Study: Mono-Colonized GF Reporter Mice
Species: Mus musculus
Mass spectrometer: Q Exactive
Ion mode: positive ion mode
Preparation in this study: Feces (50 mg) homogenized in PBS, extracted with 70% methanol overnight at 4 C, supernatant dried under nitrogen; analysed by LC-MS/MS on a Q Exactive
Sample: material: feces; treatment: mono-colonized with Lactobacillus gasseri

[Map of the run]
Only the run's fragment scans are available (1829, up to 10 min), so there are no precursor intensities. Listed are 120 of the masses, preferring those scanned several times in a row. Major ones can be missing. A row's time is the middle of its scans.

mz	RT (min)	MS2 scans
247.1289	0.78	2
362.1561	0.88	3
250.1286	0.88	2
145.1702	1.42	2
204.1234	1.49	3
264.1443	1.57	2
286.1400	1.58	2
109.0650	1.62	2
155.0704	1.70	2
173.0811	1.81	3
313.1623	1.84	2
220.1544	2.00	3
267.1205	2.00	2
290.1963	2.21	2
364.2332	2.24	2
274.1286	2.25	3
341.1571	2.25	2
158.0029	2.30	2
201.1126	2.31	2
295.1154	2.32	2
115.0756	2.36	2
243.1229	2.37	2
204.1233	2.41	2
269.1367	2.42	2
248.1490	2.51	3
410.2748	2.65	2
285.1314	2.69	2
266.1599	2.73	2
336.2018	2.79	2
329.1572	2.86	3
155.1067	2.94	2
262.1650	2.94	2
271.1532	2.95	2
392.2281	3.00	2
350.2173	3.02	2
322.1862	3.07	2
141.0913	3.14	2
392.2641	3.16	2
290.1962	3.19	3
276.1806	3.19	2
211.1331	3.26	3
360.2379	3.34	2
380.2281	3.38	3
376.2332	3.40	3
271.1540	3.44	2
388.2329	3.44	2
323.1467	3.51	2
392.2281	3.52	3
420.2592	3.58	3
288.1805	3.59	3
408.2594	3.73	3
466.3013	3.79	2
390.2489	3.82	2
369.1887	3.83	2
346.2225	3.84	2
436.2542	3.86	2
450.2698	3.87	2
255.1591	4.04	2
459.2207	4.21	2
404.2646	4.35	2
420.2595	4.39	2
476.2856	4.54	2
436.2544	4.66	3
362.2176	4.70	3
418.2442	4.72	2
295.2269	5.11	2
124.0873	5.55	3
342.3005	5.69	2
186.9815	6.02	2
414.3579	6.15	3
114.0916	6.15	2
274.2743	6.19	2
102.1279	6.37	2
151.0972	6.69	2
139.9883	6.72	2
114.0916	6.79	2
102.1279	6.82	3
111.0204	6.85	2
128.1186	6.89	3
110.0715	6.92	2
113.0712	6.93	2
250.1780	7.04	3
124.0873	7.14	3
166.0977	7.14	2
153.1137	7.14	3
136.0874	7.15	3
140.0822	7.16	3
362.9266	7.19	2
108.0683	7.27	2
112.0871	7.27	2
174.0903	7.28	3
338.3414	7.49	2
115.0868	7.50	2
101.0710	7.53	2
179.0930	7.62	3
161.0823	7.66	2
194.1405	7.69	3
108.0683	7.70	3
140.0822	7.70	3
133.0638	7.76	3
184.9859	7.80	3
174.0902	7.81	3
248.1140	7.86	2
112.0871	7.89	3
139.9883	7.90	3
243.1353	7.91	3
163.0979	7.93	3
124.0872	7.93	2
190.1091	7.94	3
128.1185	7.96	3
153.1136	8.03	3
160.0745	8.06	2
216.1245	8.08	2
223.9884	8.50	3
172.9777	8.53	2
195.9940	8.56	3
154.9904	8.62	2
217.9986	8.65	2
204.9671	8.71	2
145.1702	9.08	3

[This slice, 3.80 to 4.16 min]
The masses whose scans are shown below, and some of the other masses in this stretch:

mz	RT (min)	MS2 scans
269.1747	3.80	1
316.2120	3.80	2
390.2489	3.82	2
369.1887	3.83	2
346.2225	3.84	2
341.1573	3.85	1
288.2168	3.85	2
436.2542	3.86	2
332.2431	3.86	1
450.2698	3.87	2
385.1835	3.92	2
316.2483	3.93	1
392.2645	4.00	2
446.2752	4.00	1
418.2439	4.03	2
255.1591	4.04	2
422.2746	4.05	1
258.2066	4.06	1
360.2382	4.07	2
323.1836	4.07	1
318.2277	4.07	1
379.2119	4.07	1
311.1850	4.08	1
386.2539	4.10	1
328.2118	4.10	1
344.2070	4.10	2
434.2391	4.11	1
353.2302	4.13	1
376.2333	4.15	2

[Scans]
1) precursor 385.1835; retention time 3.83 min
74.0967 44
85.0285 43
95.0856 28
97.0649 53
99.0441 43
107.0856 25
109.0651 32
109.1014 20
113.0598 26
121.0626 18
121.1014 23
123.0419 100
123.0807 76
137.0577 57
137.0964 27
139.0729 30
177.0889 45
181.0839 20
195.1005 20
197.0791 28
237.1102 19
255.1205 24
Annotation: Tentative composition C17H30NaO8+.
Peaks:
  255.1205: C11H20NaO5+ (C6H10O3 lost)
  237.1102: C11H18NaO4+ (C6H12O4 lost)
  197.0791: C8H14NaO4+ (C9H16O4 lost)
  195.1005: C9H16NaO3+ (C8H14O5 lost)
  181.0839: C8H14NaO3+
  177.0889: C9H14NaO2+
  139.0729: C6H12NaO2+
  137.0964: C9H13O+
  137.0577: C6H10NaO2+
  123.0419: C5H8NaO2+
  121.0626: C6H10NaO+
  113.0598: C6H9O2+
  109.1014: C8H13+
  109.0651: C7H9O+
  107.0856: C8H11+
  99.0441: C5H7O2+
  97.0649: C6H9O+
  95.0856: C7H11+
  85.0285: C4H5O2+

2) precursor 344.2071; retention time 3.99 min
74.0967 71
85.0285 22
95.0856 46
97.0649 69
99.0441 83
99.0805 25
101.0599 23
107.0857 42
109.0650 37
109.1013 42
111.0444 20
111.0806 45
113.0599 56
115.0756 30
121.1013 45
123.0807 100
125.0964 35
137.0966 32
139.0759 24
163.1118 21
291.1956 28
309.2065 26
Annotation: Tentative composition C17H30NO6+.
Peaks:
  163.1118: C11H15O+ (C6H15NO5 lost)
  139.0759: C8H11O2+
  137.0966: C9H13O+
  125.0964: C8H13O+
  115.0756: C6H11O2+
  113.0599: C6H9O2+
  111.0806: C7H11O+
  111.0444: C6H7O2+
  109.1013: C8H13+
  109.0650: C7H9O+
  107.0857: C8H11+
  101.0599: C5H9O2+
  99.0805: C6H11O+
  99.0441: C5H7O2+
  97.0649: C6H9O+
  95.0856: C7H11+
  85.0285: C4H5O2+

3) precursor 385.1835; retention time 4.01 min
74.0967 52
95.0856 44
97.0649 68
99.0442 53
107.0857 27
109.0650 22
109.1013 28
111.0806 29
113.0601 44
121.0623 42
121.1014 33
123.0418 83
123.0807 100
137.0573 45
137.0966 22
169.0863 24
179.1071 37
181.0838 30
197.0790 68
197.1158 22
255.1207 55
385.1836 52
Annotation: Tentative composition C17H30NaO8+. This ion alone may not settle the call.
Peaks:
  385.1836: C17H30NaO8+ precursor
  255.1207: C11H20NaO5+ (C6H10O3 lost)
  197.1158: C9H18NaO3+ (C8H12O5 lost)
  197.0790: C8H14NaO4+ (C9H16O4 lost)
  181.0838: C8H14NaO3+
  179.1071: C11H15O2+
  169.0863: C9H13O3+
  137.0966: C9H13O+
  137.0573: C6H10NaO2+
  123.0418: C5H8NaO2+
  121.0623: C6H10NaO+
  113.0601: C6H9O2+
  111.0806: C7H11O+
  109.1013: C8H13+
  109.0650: C7H9O+
  107.0857: C8H11+
  99.0442: C5H7O2+
  97.0649: C6H9O+
  95.0856: C7H11+

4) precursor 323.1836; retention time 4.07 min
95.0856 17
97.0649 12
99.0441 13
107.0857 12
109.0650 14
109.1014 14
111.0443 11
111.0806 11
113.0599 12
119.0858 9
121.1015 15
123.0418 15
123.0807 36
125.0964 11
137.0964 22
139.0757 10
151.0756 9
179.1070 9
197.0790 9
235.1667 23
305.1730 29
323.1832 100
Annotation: Tentative composition C16H28NaO5+. This scan alone may not settle the call.
Structure candidates for C16H28O5 [M+Na]+, most likely first:
  0.14 Berkeleylactone F, CC1OC(=O)C=CC(O)C(O)CCCCCCCCC1O
  0.86 other
Peaks:
  323.1832: C16H28NaO5+ precursor
  305.1730: C16H26NaO4+ (H2O lost)
  235.1667: C13H24NaO2+ (C3H4O3 lost)
  197.0790: C8H14NaO4+ (C8H14O lost)
  179.1070: C11H15O2+
  151.0756: C9H11O2+
  139.0757: C8H11O2+ (C8H17NaO3 lost)
  137.0964: C9H13O+ (C7H15NaO4 lost)
  125.0964: C8H13O+ (C8H15NaO4 lost)
  123.0418: C5H8NaO2+
  119.0858: C9H11+
  113.0599: C6H9O2+
  111.0806: C7H11O+
  111.0443: C6H7O2+
  109.1014: C8H13+
  109.0650: C7H9O+
  107.0857: C8H11+
  99.0441: C5H7O2+
  97.0649: C6H9O+
  95.0856: C7H11+

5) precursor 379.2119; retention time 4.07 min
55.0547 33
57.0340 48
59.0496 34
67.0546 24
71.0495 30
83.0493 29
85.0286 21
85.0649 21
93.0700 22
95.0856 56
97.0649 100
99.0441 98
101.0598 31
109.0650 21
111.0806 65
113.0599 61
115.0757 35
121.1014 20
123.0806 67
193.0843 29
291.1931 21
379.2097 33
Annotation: Formula candidates: C21H31O6+ 0.83. If C21H31O6+: fragment formulas: 115.0757 C6H11O2+, 113.0599 C6H9O2+, 111.0806 C7H11O+, 109.0650 C7H9O+, 101.0598 C5H9O2+, 99.0441 C5H7O2+, 97.0649 C6H9O+, 95.0856 C7H11+, 93.0700 C7H9+, 85.0649 C5H9O+, 85.0286 C4H5O2+, 83.0493 C5H7O+, 71.0495 C4H7O+, 67.0546 C5H7+, 59.0496 C3H7O+, 57.0340 C3H5O+, 55.0547 C4H7+. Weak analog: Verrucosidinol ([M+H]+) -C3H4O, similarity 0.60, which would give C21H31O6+.

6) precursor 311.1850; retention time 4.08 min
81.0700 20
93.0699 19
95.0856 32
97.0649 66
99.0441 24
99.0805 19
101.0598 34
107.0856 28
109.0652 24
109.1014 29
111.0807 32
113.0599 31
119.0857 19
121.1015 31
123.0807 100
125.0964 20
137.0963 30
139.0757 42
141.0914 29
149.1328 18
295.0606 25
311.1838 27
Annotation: Tentative composition C17H27O5+. This scan alone may not settle the call.
Peaks:
  311.1838: C17H27O5+ precursor
  149.1328: C11H17+ (C6H10O5 lost)
  141.0914: C8H13O2+ (C9H14O3 lost)
  139.0757: C8H11O2+ (C9H16O3 lost)
  137.0963: C9H13O+ (C8H14O4 lost)
  125.0964: C8H13O+ (C9H14O4 lost)
  119.0857: C9H11+ (C8H16O5 lost)
  113.0599: C6H9O2+ (C11H18O3 lost)
  111.0807: C7H11O+
  109.1014: C8H13+
  109.0652: C7H9O+
  107.0856: C8H11+
  101.0598: C5H9O2+
  99.0805: C6H11O+
  99.0441: C5H7O2+
  97.0649: C6H9O+
  95.0856: C7H11+
  93.0699: C7H9+
  81.0700: C6H9+

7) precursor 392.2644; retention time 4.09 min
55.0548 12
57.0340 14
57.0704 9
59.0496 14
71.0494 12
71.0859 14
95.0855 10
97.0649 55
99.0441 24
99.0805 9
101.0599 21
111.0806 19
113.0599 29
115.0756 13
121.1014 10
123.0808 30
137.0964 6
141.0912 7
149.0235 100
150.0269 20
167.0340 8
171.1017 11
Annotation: C19H38NO7+; most likely C19H34O7 as [M+NH4]+. No structure assigned.
Peaks:
  171.1017: C9H15O3+
  167.0340: C8H7O4+
  149.0235: C8H5O3+
  141.0912: C8H13O2+
  137.0964: C9H13O+
  115.0756: C6H11O2+
  113.0599: C6H9O2+
  111.0806: C7H11O+
  101.0599: C5H9O2+
  99.0805: C6H11O+
  99.0441: C5H7O2+
  97.0649: C6H9O+
  95.0855: C7H11+
  71.0859: C5H11+
  71.0494: C4H7O+
  59.0496: C3H7O+
  57.0704: C4H9+
  57.0340: C3H5O+
  55.0548: C4H7+

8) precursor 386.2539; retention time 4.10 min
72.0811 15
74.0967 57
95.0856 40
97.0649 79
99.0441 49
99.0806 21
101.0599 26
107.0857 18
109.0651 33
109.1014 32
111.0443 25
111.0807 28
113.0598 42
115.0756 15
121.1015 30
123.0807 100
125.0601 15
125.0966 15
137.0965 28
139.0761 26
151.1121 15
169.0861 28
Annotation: Tentative composition C20H36NO6+.
Peaks:
  169.0861: C9H13O3+
  151.1121: C10H15O+
  139.0761: C8H11O2+
  137.0965: C9H13O+
  125.0966: C8H13O+
  125.0601: C7H9O2+
  115.0756: C6H11O2+
  113.0598: C6H9O2+
  111.0807: C7H11O+
  111.0443: C6H7O2+
  109.1014: C8H13+
  109.0651: C7H9O+
  107.0857: C8H11+
  101.0599: C5H9O2+
  99.0806: C6H11O+
  99.0441: C5H7O2+
  97.0649: C6H9O+
  95.0856: C7H11+

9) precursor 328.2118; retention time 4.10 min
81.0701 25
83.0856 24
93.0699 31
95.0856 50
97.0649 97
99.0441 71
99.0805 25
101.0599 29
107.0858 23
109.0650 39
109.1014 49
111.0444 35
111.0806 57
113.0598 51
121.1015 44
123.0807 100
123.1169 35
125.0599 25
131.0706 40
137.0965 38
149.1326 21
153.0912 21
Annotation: Tentative composition C17H30NO5+. This ion alone may not settle the call.
Peaks:
  153.0912: C9H13O2+ (C8H17NO3 lost)
  149.1326: C11H17+ (C6H13NO5 lost)
  137.0965: C9H13O+ (C8H17NO4 lost)
  131.0706: C6H11O3+ (C11H19NO2 lost)
  125.0599: C7H9O2+
  123.1169: C9H15+
  113.0598: C6H9O2+
  111.0806: C7H11O+
  111.0444: C6H7O2+
  109.1014: C8H13+
  109.0650: C7H9O+
  107.0858: C8H11+
  101.0599: C5H9O2+
  99.0805: C6H11O+
  99.0441: C5H7O2+
  97.0649: C6H9O+
  95.0856: C7H11+
  93.0699: C7H9+
  83.0856: C6H11+
  81.0701: C6H9+

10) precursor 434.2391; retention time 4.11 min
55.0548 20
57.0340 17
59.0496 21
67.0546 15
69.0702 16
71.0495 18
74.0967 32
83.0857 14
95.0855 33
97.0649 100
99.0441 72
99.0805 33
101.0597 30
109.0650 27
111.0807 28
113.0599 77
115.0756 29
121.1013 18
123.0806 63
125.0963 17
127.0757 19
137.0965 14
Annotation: Tentative composition C20H36NO9+.
Peaks:
  137.0965: C9H13O+
  127.0757: C7H11O2+
  125.0963: C8H13O+
  115.0756: C6H11O2+
  113.0599: C6H9O2+
  111.0807: C7H11O+
  109.0650: C7H9O+
  101.0597: C5H9O2+
  99.0805: C6H11O+
  99.0441: C5H7O2+
  97.0649: C6H9O+
  95.0855: C7H11+
  83.0857: C6H11+
  71.0495: C4H7O+
  69.0702: C5H9+
  67.0546: C5H7+
  59.0496: C3H7O+
  57.0340: C3H5O+
  55.0548: C4H7+

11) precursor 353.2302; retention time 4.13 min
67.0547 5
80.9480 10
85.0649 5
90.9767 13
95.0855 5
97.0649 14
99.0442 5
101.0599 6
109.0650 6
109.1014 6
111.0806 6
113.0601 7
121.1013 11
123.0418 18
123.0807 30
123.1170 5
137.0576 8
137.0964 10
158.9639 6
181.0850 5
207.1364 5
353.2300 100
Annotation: C18H34NaO5+; most likely C18H34O5 as [M+Na]+. No structure assigned. This scan alone may not settle the call.
Peaks:
  353.2300: C18H34NaO5+ precursor
  207.1364: C11H20NaO2+ (C7H14O3 lost)
  137.0964: C9H13O+
  137.0576: C6H10NaO2+
  123.1170: C9H15+
  123.0418: C5H8NaO2+
  113.0601: C6H9O2+
  111.0806: C7H11O+
  109.1014: C8H13+
  109.0650: C7H9O+
  101.0599: C5H9O2+
  99.0442: C5H7O2+
  97.0649: C6H9O+
  95.0855: C7H11+
  85.0649: C5H9O+
  67.0547: C5H7+

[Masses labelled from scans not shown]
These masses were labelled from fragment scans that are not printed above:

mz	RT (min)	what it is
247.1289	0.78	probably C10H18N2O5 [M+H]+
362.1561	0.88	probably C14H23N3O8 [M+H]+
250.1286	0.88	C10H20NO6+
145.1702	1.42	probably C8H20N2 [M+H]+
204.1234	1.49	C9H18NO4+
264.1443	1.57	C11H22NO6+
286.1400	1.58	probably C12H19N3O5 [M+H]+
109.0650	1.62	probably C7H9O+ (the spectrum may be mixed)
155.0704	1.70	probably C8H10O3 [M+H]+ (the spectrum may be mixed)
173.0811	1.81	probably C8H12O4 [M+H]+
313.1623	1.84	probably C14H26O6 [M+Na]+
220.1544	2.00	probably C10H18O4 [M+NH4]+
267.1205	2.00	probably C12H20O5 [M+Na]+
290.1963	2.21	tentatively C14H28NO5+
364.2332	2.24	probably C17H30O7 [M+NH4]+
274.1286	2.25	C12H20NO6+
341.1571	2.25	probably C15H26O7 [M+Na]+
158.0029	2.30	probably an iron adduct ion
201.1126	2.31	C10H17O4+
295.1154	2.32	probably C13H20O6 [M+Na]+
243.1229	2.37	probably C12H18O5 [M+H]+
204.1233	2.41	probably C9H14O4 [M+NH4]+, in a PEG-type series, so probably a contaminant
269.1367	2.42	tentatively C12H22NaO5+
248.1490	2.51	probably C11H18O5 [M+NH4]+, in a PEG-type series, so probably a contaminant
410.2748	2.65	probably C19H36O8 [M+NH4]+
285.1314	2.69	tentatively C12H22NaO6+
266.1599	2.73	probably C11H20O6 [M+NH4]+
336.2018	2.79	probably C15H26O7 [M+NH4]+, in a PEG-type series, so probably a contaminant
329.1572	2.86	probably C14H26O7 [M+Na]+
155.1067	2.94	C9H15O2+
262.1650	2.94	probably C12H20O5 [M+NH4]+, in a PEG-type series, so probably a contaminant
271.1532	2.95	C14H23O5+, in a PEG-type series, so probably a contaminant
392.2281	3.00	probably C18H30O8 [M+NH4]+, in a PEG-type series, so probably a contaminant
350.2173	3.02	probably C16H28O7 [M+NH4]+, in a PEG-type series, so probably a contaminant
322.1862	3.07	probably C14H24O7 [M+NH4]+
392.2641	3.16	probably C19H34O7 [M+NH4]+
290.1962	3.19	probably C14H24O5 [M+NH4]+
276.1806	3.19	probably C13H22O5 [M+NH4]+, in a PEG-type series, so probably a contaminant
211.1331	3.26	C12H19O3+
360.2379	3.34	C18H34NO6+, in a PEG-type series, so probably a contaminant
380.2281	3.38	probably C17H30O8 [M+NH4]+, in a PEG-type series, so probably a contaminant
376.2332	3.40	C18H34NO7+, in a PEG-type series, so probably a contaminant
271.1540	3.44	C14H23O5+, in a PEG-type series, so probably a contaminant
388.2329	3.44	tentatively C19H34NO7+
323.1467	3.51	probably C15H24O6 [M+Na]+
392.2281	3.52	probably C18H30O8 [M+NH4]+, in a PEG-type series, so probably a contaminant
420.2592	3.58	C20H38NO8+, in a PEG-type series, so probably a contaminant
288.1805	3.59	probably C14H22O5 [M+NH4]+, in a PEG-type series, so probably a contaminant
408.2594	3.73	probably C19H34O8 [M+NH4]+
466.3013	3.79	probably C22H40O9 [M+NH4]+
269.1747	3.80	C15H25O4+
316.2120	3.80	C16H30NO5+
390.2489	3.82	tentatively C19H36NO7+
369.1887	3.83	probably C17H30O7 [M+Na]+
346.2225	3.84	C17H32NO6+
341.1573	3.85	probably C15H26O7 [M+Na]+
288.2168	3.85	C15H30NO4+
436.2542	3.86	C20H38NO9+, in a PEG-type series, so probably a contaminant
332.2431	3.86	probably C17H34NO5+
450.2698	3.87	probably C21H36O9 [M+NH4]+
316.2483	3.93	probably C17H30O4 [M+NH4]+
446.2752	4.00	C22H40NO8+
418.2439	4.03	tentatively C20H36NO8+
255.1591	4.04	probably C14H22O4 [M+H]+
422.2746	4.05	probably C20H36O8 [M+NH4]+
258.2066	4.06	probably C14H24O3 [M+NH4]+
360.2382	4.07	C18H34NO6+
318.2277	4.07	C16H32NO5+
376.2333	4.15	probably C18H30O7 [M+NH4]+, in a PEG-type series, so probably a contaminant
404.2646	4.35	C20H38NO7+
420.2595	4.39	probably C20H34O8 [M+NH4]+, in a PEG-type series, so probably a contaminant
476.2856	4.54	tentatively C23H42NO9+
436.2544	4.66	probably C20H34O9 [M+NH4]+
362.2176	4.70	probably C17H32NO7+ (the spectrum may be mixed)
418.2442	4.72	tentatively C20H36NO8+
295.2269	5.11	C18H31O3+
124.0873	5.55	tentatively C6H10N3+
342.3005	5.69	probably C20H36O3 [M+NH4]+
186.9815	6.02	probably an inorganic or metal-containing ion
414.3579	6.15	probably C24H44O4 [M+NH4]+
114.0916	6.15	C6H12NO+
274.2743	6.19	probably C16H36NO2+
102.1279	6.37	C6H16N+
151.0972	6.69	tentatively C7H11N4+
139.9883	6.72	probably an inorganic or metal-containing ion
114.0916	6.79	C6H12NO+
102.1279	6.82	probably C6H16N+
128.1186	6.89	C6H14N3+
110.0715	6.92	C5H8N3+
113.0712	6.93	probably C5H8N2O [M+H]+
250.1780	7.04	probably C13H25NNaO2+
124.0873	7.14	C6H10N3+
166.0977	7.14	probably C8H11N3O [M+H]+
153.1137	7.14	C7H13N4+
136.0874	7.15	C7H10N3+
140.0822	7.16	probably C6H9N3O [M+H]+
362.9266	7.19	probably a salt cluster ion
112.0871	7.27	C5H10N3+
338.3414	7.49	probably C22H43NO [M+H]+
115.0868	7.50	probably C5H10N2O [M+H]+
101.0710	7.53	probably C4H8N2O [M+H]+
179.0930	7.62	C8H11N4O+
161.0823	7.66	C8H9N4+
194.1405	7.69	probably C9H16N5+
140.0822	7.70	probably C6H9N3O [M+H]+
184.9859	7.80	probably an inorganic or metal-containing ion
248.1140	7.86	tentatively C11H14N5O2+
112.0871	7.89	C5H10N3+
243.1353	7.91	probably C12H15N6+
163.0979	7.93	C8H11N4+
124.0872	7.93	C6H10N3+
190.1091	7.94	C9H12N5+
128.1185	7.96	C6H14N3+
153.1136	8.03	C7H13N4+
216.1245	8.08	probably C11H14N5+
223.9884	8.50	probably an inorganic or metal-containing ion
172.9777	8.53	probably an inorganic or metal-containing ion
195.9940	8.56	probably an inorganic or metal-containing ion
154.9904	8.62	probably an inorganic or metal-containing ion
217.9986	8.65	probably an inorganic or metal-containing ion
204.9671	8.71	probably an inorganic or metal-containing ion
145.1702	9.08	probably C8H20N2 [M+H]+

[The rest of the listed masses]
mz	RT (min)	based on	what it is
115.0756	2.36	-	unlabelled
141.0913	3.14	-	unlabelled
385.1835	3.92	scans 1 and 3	tentatively C17H30NaO8+
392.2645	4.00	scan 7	probably C19H34O7 [M+NH4]+
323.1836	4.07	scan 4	tentatively C16H28NaO5+
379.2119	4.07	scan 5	unlabelled
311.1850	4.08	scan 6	tentatively C17H27O5+
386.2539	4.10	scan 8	tentatively C20H36NO6+
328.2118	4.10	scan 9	tentatively C17H30NO5+
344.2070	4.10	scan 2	tentatively C17H30NO6+
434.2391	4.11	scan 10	tentatively C20H36NO9+
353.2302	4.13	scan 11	probably C18H34O5 [M+Na]+
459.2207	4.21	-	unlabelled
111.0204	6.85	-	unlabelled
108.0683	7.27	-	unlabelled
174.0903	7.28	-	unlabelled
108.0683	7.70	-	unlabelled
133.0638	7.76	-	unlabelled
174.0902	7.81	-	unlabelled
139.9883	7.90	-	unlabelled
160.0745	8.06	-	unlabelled